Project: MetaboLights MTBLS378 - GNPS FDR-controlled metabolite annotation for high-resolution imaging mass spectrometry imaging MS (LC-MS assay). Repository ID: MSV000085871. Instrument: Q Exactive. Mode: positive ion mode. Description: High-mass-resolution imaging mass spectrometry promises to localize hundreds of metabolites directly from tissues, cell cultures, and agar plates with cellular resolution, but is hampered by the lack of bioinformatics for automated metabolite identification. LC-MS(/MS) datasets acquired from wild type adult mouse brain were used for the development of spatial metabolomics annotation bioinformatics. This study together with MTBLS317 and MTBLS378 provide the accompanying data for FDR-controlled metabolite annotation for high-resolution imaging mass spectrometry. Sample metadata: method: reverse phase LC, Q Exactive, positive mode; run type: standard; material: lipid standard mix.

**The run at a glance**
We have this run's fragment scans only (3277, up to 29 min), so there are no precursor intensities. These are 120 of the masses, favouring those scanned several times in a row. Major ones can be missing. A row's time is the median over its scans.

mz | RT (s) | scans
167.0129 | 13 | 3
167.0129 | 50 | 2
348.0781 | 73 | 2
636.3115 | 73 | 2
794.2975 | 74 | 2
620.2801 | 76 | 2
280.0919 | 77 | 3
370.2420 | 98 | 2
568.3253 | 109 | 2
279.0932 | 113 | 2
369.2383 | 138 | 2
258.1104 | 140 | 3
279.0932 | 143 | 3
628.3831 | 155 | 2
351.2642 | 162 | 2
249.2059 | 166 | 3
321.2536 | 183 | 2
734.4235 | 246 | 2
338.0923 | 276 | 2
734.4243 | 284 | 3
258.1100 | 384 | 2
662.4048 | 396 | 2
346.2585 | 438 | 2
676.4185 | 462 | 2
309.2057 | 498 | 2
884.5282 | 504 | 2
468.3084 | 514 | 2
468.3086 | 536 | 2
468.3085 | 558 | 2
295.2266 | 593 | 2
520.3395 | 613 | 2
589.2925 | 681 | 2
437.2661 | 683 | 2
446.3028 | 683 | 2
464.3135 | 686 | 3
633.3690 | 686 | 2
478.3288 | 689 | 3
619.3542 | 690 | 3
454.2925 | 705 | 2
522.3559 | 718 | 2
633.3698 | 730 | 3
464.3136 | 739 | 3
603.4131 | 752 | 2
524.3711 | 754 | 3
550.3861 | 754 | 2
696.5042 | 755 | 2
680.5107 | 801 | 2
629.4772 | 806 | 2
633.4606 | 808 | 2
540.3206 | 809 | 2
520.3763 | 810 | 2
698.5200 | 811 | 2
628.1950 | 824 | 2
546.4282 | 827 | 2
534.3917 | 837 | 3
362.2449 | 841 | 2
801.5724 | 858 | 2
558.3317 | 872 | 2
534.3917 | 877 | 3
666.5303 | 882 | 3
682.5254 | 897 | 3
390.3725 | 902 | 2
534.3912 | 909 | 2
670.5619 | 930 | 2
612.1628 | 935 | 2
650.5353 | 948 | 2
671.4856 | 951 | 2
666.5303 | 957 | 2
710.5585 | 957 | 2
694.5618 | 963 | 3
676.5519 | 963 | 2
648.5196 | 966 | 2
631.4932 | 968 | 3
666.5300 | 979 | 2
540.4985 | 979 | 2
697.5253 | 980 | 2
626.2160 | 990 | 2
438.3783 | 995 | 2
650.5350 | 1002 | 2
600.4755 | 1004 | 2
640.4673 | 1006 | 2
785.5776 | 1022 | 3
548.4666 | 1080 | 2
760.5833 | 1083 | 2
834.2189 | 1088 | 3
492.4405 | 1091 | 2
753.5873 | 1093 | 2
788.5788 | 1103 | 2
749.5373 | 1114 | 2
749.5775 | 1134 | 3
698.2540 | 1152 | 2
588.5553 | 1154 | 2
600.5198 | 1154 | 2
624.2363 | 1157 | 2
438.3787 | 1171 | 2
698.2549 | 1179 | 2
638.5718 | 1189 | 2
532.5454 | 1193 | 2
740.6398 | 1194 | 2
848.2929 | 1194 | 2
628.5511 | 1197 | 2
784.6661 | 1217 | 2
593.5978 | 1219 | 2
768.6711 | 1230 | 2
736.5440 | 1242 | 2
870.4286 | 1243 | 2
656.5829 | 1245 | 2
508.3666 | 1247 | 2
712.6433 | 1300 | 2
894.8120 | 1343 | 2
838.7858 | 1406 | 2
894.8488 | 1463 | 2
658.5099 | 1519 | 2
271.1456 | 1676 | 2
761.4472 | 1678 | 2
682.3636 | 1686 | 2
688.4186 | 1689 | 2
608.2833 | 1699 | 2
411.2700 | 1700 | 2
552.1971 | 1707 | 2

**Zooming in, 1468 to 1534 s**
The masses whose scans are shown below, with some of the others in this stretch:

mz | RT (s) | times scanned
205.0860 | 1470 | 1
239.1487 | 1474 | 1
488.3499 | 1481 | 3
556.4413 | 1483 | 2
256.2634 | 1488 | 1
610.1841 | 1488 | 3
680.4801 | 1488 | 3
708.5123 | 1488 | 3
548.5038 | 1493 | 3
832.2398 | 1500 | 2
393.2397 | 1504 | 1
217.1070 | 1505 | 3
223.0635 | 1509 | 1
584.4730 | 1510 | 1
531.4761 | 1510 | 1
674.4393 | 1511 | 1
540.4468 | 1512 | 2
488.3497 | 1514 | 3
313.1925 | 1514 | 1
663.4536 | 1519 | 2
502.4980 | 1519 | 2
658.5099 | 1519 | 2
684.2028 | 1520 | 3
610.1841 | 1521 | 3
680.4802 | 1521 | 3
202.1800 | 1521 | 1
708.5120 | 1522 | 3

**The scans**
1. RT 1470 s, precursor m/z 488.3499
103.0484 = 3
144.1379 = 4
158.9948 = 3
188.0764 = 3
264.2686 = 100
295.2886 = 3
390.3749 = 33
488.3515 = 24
Probably CerP 26:1;O2, C26H52NO6P, as [M+H-H2O]+. (p = 0.87).
Fragment ions:
  488.3515 precursor
  390.3749 C26H48NO+ (H3PO4 lost)
  264.2686 C18H34N+

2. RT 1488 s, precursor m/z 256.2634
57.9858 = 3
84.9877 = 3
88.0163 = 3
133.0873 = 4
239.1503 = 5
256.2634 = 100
Best ion formula, uncertain: C16H34NO+.

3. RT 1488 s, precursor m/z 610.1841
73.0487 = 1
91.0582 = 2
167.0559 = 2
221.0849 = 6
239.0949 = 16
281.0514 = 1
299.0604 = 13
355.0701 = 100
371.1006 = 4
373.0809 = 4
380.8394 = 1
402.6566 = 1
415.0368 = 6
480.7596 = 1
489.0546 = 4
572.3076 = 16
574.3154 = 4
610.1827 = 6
Reads as siloxane background ion. (p = 0.95)

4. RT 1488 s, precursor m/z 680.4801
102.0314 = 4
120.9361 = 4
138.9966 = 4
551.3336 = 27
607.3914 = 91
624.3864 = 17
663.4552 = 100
Tentatively Tris(2,4-di-tert-butylphenyl)phosphate, CC(C)(C)c1ccc(OP(=O)(Oc2ccc(C(C)(C)C)cc2C(C)(C)C)Oc2ccc(C(C)(C)C)cc2C(C)(C)C)c(C(C)(C)C)c1 (C42H63O4P, [M+NH4]+). This scan alone may not settle the call. (p = 0.62).
Fragment ions:
  663.4552 C42H64O4P+ (NH3 lost)
  607.3914 C38H56O4P+ (C4H11N lost)
Ranked candidates for C42H63O4P [M+NH4]+:
  Tris(2,4-di-tert-butylphenyl)phosphate, CC(C)(C)c1ccc(OP(=O)(Oc2ccc(C(C)(C)C)cc2C(C)(C)C)Oc2ccc(C(C)(C)C)cc2C(C)(C)C)c(C(C)(C)C)c1 0.62
  other 0.38

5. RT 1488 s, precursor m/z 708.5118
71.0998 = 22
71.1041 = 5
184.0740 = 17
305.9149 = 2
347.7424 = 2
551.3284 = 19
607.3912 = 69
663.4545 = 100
Mass differences fit C2H7N to 663.4545. Formula candidates: C44H71NO4P+, score 0.16.

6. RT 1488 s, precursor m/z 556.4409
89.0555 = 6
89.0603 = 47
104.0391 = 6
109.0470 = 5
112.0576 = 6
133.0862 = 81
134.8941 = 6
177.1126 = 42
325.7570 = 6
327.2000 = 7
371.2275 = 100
Tentatively Octaethylene glycol monododecyl ether, CCCCCCCCCCCCOCCOCCOCCOCCOCCOCCOCCOCCO or a related isomer (C28H58O9, [M+NH4]+). (p = 0.59). Likely class: Organooxygen compounds.
Fragment ions:
  371.2275 C16H35O9+ (C12H27N lost)
  177.1126 C8H17O4+
  133.0862 C6H13O3+
  89.0603 C4H9O2+

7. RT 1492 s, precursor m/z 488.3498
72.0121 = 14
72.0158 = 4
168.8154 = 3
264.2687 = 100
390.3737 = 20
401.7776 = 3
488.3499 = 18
Tentatively the lipid CerP 26:1;O2 (C26H52NO6P, [M+H-H2O]+). (p = 0.69).
Fragment ions:
  488.3499 precursor
  390.3737 C26H48NO+ (H3PO4 lost)
  264.2687 C18H34N+

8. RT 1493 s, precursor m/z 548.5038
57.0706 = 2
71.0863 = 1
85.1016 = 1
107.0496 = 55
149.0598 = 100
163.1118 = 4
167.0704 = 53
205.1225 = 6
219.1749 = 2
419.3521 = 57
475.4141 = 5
Likely Irganox 1076, CCCCCCCCCCCCCCCCCCOC(=O)CCc1cc(C(C)(C)C)c(O)c(C(C)(C)C)c1 or a close isomer (C35H62O3, [M+NH4]+). (p = 0.73). Likely class: Fatty Acyls.
Fragment ions:
  475.4141 C31H55O3+ (C4H11N lost)
  419.3521 C27H47O3+ (C8H19N lost)
  205.1225 C13H17O2+
  167.0704 C9H11O3+
  163.1118 C11H15O+
  149.0598 C9H9O2+
  107.0496 C7H7O+

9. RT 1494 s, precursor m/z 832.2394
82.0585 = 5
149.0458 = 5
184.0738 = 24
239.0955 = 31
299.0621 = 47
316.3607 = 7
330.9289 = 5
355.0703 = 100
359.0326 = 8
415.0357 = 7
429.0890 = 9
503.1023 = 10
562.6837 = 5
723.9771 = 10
Reads as siloxane background ion. (p = 0.95)

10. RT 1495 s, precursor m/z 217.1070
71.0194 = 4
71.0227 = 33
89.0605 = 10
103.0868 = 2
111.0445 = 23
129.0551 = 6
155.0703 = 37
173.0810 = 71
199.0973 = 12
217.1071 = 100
Tentatively Lactone G (AA-DEG), O=C1CCCCC(=O)OCCOCCO1 (C10H16O5, [M+H]+). This scan alone may not settle the call. (p = 0.58).
Fragment ions:
  217.1071 precursor
  199.0973 C10H15O4+ (H2O lost)
  173.0810 C8H13O4+ (C2H4O lost)
  155.0703 C8H11O3+ (C2H6O2 lost)
  129.0551 C6H9O3+ (C4H8O2 lost)
  111.0445 C6H7O2+ (C4H10O3 lost)
  89.0605 C4H9O2+ (C6H8O3 lost)
Ranked candidates for C10H16O5 [M+H]+:
  Lactone G (AA-DEG), O=C1CCCCC(=O)OCCOCCO1 0.58
  other 0.42

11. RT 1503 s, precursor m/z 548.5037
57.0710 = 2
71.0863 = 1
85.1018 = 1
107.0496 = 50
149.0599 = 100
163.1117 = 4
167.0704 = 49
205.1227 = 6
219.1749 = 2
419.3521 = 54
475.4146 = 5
Likely Irganox 1076, CCCCCCCCCCCCCCCCCCOC(=O)CCc1cc(C(C)(C)C)c(O)c(C(C)(C)C)c1 or a close isomer (C35H62O3, [M+NH4]+). (p = 0.73). Likely class: Fatty Acyls.
Fragment ions:
  475.4146 C31H55O3+ (C4H11N lost)
  419.3521 C27H47O3+ (C8H19N lost)
  205.1227 C13H17O2+
  167.0704 C9H11O3+
  163.1117 C11H15O+
  149.0599 C9H9O2+
  107.0496 C7H7O+

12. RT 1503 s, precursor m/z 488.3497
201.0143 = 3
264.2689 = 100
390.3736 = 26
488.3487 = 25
Probably CerP 26:1;O2, C26H52NO6P, as [M+H-H2O]+. (p = 0.81).
Fragment ions:
  488.3487 precursor
  390.3736 C26H48NO+ (H3PO4 lost)
  264.2689 C18H34N+

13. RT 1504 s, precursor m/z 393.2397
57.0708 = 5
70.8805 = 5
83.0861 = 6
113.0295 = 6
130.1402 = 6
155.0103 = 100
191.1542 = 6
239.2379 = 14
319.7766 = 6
Best ion formula, uncertain: C19H38O6P+. (p = 0.59).
Fragment ions:
  239.2379 C16H31O+ (C3H7O5P lost)
  155.0103 C3H8O5P+
  83.0861 C6H11+
  57.0708 C4H9+
Ranked candidates for C19H37O6P [M+H]+:
  CPA(16:0/0:0), CCCCCCCCCCCCCCCC(=O)OCC1COP(=O)(O)O1 0.43
  other 0.57

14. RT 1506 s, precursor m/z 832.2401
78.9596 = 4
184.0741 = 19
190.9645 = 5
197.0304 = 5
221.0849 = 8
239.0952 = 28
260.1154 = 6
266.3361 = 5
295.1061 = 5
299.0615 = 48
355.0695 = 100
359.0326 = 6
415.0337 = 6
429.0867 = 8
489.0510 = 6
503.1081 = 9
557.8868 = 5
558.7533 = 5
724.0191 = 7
Reads as siloxane background ion. (p = 0.95)

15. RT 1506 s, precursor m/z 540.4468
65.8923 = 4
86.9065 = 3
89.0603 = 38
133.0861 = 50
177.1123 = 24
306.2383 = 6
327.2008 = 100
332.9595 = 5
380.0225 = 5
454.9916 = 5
The ion is C28H62NO8+. (p = 0.98) Likely class: Organooxygen compounds.

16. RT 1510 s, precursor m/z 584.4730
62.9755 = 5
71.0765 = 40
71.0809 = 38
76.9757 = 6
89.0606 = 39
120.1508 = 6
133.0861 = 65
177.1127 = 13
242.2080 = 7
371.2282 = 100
Tentatively CCCCCCCCCCCCCCOCCOCCOCCOCCOCCOCCOCCOCCO or a related isomer (C30H62O9, [M+NH4]+). (p = 0.51). Likely class: Organooxygen compounds.
Fragment ions:
  371.2282 C16H35O9+
  177.1127 C8H17O4+
  133.0861 C6H13O3+
  89.0606 C4H9O2+
Ranked candidates for C30H62O9 [M+NH4]+:
  CCCCCCCCCCCCCCOCCOCCOCCOCCOCCOCCOCCOCCO 0.31
  CCCCCCCCCCCCC(C)OCCOCCOCCOCCOCCOCCOCCOCCO (in silico) 0.03
  other 0.66

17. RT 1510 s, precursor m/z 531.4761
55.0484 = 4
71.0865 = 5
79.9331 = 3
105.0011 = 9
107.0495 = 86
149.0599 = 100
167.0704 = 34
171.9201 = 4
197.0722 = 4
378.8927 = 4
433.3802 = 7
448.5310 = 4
Likely Irganox 1076, CCCCCCCCCCCCCCCCCCOC(=O)CCc1cc(C(C)(C)C)c(O)c(C(C)(C)C)c1 or a close isomer (C35H62O3, [M+H]+). (p = 0.74). Likely class: Fatty Acyls.
Fragment ions:
  167.0704 C9H11O3+
  149.0599 C9H9O2+
  107.0495 C7H7O+
  71.0865 C5H11+

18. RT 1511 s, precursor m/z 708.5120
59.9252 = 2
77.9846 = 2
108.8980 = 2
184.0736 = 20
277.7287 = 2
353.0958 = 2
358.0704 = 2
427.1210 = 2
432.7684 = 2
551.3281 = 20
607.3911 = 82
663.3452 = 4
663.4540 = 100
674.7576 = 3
Mass differences fit C2H7N to 663.4540. Formula candidates: C44H71NO4P+, score 0.25.

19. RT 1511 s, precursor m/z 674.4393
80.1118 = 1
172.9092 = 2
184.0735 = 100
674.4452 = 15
Best ion formula, uncertain: C35H65NO9P+. (p = 0.81) Likely class: Glycerophospholipids.

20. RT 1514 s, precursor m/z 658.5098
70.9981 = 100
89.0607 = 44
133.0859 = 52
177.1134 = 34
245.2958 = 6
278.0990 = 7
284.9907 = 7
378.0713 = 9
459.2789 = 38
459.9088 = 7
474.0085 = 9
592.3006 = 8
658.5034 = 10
Best ion formula, uncertain: C33H72NO11+.

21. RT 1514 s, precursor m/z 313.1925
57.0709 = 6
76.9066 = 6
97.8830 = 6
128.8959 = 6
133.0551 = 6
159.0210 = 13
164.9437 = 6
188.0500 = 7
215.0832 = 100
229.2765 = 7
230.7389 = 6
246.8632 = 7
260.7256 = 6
Best ion formula, uncertain: C17H30O3P+. This scan alone may not settle the call. (p = 0.73).
Fragment ions:
  215.0832 C10H16O3P+ (C7H14 lost)
  159.0210 C6H8O3P+ (C11H22 lost)
  57.0709 C4H9+

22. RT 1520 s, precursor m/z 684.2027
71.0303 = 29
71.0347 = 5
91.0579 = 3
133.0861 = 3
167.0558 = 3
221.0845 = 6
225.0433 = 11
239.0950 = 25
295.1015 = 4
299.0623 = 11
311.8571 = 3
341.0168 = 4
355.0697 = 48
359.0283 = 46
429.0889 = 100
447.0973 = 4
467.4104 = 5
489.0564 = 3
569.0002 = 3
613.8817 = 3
Reads as siloxane background ion. (p = 0.95)

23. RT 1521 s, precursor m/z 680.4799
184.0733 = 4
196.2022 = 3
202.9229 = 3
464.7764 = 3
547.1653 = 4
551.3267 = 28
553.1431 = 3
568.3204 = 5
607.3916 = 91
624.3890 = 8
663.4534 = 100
Tentatively Tris(2,4-di-tert-butylphenyl)phosphate, CC(C)(C)c1ccc(OP(=O)(Oc2ccc(C(C)(C)C)cc2C(C)(C)C)Oc2ccc(C(C)(C)C)cc2C(C)(C)C)c(C(C)(C)C)c1 (C42H63O4P, [M+NH4]+). This scan alone may not settle the call. (p = 0.67).
Fragment ions:
  663.4534 C42H64O4P+ (NH3 lost)
  607.3916 C38H56O4P+ (C4H11N lost)
Ranked candidates for C42H63O4P [M+NH4]+:
  Tris(2,4-di-tert-butylphenyl)phosphate, CC(C)(C)c1ccc(OP(=O)(Oc2ccc(C(C)(C)C)cc2C(C)(C)C)Oc2ccc(C(C)(C)C)cc2C(C)(C)C)c(C(C)(C)C)c1 0.67
  other 0.33

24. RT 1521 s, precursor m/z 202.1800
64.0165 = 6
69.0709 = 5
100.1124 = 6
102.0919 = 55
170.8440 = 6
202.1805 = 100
Ion C11H24NO2+, likely [M+H]+ of C11H23NO2; structure open. (p = 0.86).
Fragment ions:
  202.1805 precursor
  102.0919 C5H12NO+ (C6H12O lost)
  100.1124 C6H14N+ (C5H10O2 lost)
  69.0709 C5H9+ (C6H15NO2 lost)
Ranked candidates for C11H23NO2 [M+H]+:
  4-Hydroxy-1-(2-hydroxyethyl)-2,2,6,6-tetramethylpiperidine, CC1(C)CC(O)CC(C)(C)N1CCO 0.19
  other 0.81

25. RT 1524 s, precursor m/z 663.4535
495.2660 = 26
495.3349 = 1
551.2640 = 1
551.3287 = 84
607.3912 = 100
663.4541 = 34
Likely Tris(2,4-di-tert-butylphenyl)phosphate, CC(C)(C)c1ccc(OP(=O)(Oc2ccc(C(C)(C)C)cc2C(C)(C)C)Oc2ccc(C(C)(C)C)cc2C(C)(C)C)c(C(C)(C)C)c1 (C42H63O4P, [M+H]+). (p = 0.78). Likely class: Organic phosphoric acids and derivatives.
Fragment ions:
  663.4541 precursor
  607.3912 C38H56O4P+ (C4H8 lost)
  551.3287 C34H48O4P+ (C8H16 lost)
  495.2660 C30H40O4P+ (C12H24 lost)
Ranked candidates for C42H63O4P [M+H]+:
  Tris(2,4-di-tert-butylphenyl)phosphate, CC(C)(C)c1ccc(OP(=O)(Oc2ccc(C(C)(C)C)cc2C(C)(C)C)Oc2ccc(C(C)(C)C)cc2C(C)(C)C)c(C(C)(C)C)c1 0.78
  other 0.22

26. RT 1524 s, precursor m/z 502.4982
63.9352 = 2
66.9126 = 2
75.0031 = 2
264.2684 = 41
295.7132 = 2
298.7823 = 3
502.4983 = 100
Best ion formula, uncertain: C34H64NO+. (p = 0.73).
Fragment ions:
  502.4983 precursor
  264.2684 C18H34N+

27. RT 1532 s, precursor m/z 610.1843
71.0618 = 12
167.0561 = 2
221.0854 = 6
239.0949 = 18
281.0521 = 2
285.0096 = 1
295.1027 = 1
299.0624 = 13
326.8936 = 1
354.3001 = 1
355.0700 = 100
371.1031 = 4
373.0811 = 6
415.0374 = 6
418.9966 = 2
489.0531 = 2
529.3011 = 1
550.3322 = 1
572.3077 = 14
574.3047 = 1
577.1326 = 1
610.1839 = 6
Reads as siloxane background ion. (p = 0.95)

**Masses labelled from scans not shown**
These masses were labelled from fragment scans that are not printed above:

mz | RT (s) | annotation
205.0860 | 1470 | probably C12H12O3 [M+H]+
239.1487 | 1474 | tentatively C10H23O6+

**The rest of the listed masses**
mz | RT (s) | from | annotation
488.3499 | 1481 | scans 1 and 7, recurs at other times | likely CerP 26:1;O2, C26H52NO6P [M+H-H2O]+, often an added standard (perhaps background, or a peak's tail)
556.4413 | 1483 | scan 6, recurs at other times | tentatively Octaethylene glycol monododecyl ether or an isomer, C28H58O9 [M+NH4]+, usually a lab contaminant (perhaps background, or a peak's tail)
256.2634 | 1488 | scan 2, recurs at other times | tentatively C16H34NO+ (perhaps background, or a peak's tail)
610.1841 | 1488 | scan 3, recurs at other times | probably a siloxane background ion (perhaps background, or a peak's tail)
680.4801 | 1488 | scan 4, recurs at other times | tentatively Tris(2,4-di-tert-butylphenyl)phosphate, C42H63O4P [M+NH4]+, usually a lab contaminant (perhaps background, or a peak's tail)
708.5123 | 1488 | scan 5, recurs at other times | not assigned (perhaps background, or a peak's tail)
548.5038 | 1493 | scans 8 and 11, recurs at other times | likely Irganox 1076 or an isomer, C35H62O3 [M+NH4]+, usually a lab contaminant (perhaps background, or a peak's tail)
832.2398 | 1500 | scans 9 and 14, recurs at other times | probably a siloxane background ion (perhaps background, or a peak's tail)
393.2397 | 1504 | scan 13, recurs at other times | tentatively C19H38O6P+ (perhaps background, or a peak's tail)
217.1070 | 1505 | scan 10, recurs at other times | tentatively Lactone G (AA-DEG), C10H16O5 [M+H]+, usually a lab contaminant (perhaps background, or a peak's tail)
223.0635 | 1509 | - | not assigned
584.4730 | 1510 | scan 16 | tentatively CCCCCCCCCCCCCCOCCOCCOCCOCCOCCOCCOCCOCCO or an isomer, C30H62O9 [M+NH4]+, usually a lab contaminant
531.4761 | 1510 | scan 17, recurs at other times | likely Irganox 1076 or an isomer, C35H62O3 [M+H]+, usually a lab contaminant (perhaps background, or a peak's tail)
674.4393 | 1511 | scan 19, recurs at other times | tentatively C35H65NO9P+ (perhaps background, or a peak's tail)
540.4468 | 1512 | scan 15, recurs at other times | C28H62NO8+ (perhaps background, or a peak's tail)
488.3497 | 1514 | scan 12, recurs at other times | likely CerP 26:1;O2, C26H52NO6P [M+H-H2O]+, often an added standard (perhaps background, or a peak's tail)
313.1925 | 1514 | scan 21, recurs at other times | tentatively C17H30O3P+ (perhaps background, or a peak's tail)
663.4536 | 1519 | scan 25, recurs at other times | likely Tris(2,4-di-tert-butylphenyl)phosphate, C42H63O4P [M+H]+, usually a lab contaminant (perhaps background, or a peak's tail)
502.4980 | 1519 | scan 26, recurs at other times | tentatively C34H64NO+ (perhaps background, or a peak's tail)
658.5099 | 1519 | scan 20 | tentatively C33H72NO11+
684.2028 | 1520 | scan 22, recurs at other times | probably a siloxane background ion (perhaps background, or a peak's tail)
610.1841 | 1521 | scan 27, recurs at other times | probably a siloxane background ion (perhaps background, or a peak's tail)
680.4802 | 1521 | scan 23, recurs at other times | tentatively Tris(2,4-di-tert-butylphenyl)phosphate, C42H63O4P [M+NH4]+, usually a lab contaminant (perhaps background, or a peak's tail)
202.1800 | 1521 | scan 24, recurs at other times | probably C11H23NO2 [M+H]+ (perhaps background, or a peak's tail)
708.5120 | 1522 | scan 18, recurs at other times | not assigned (perhaps background, or a peak's tail)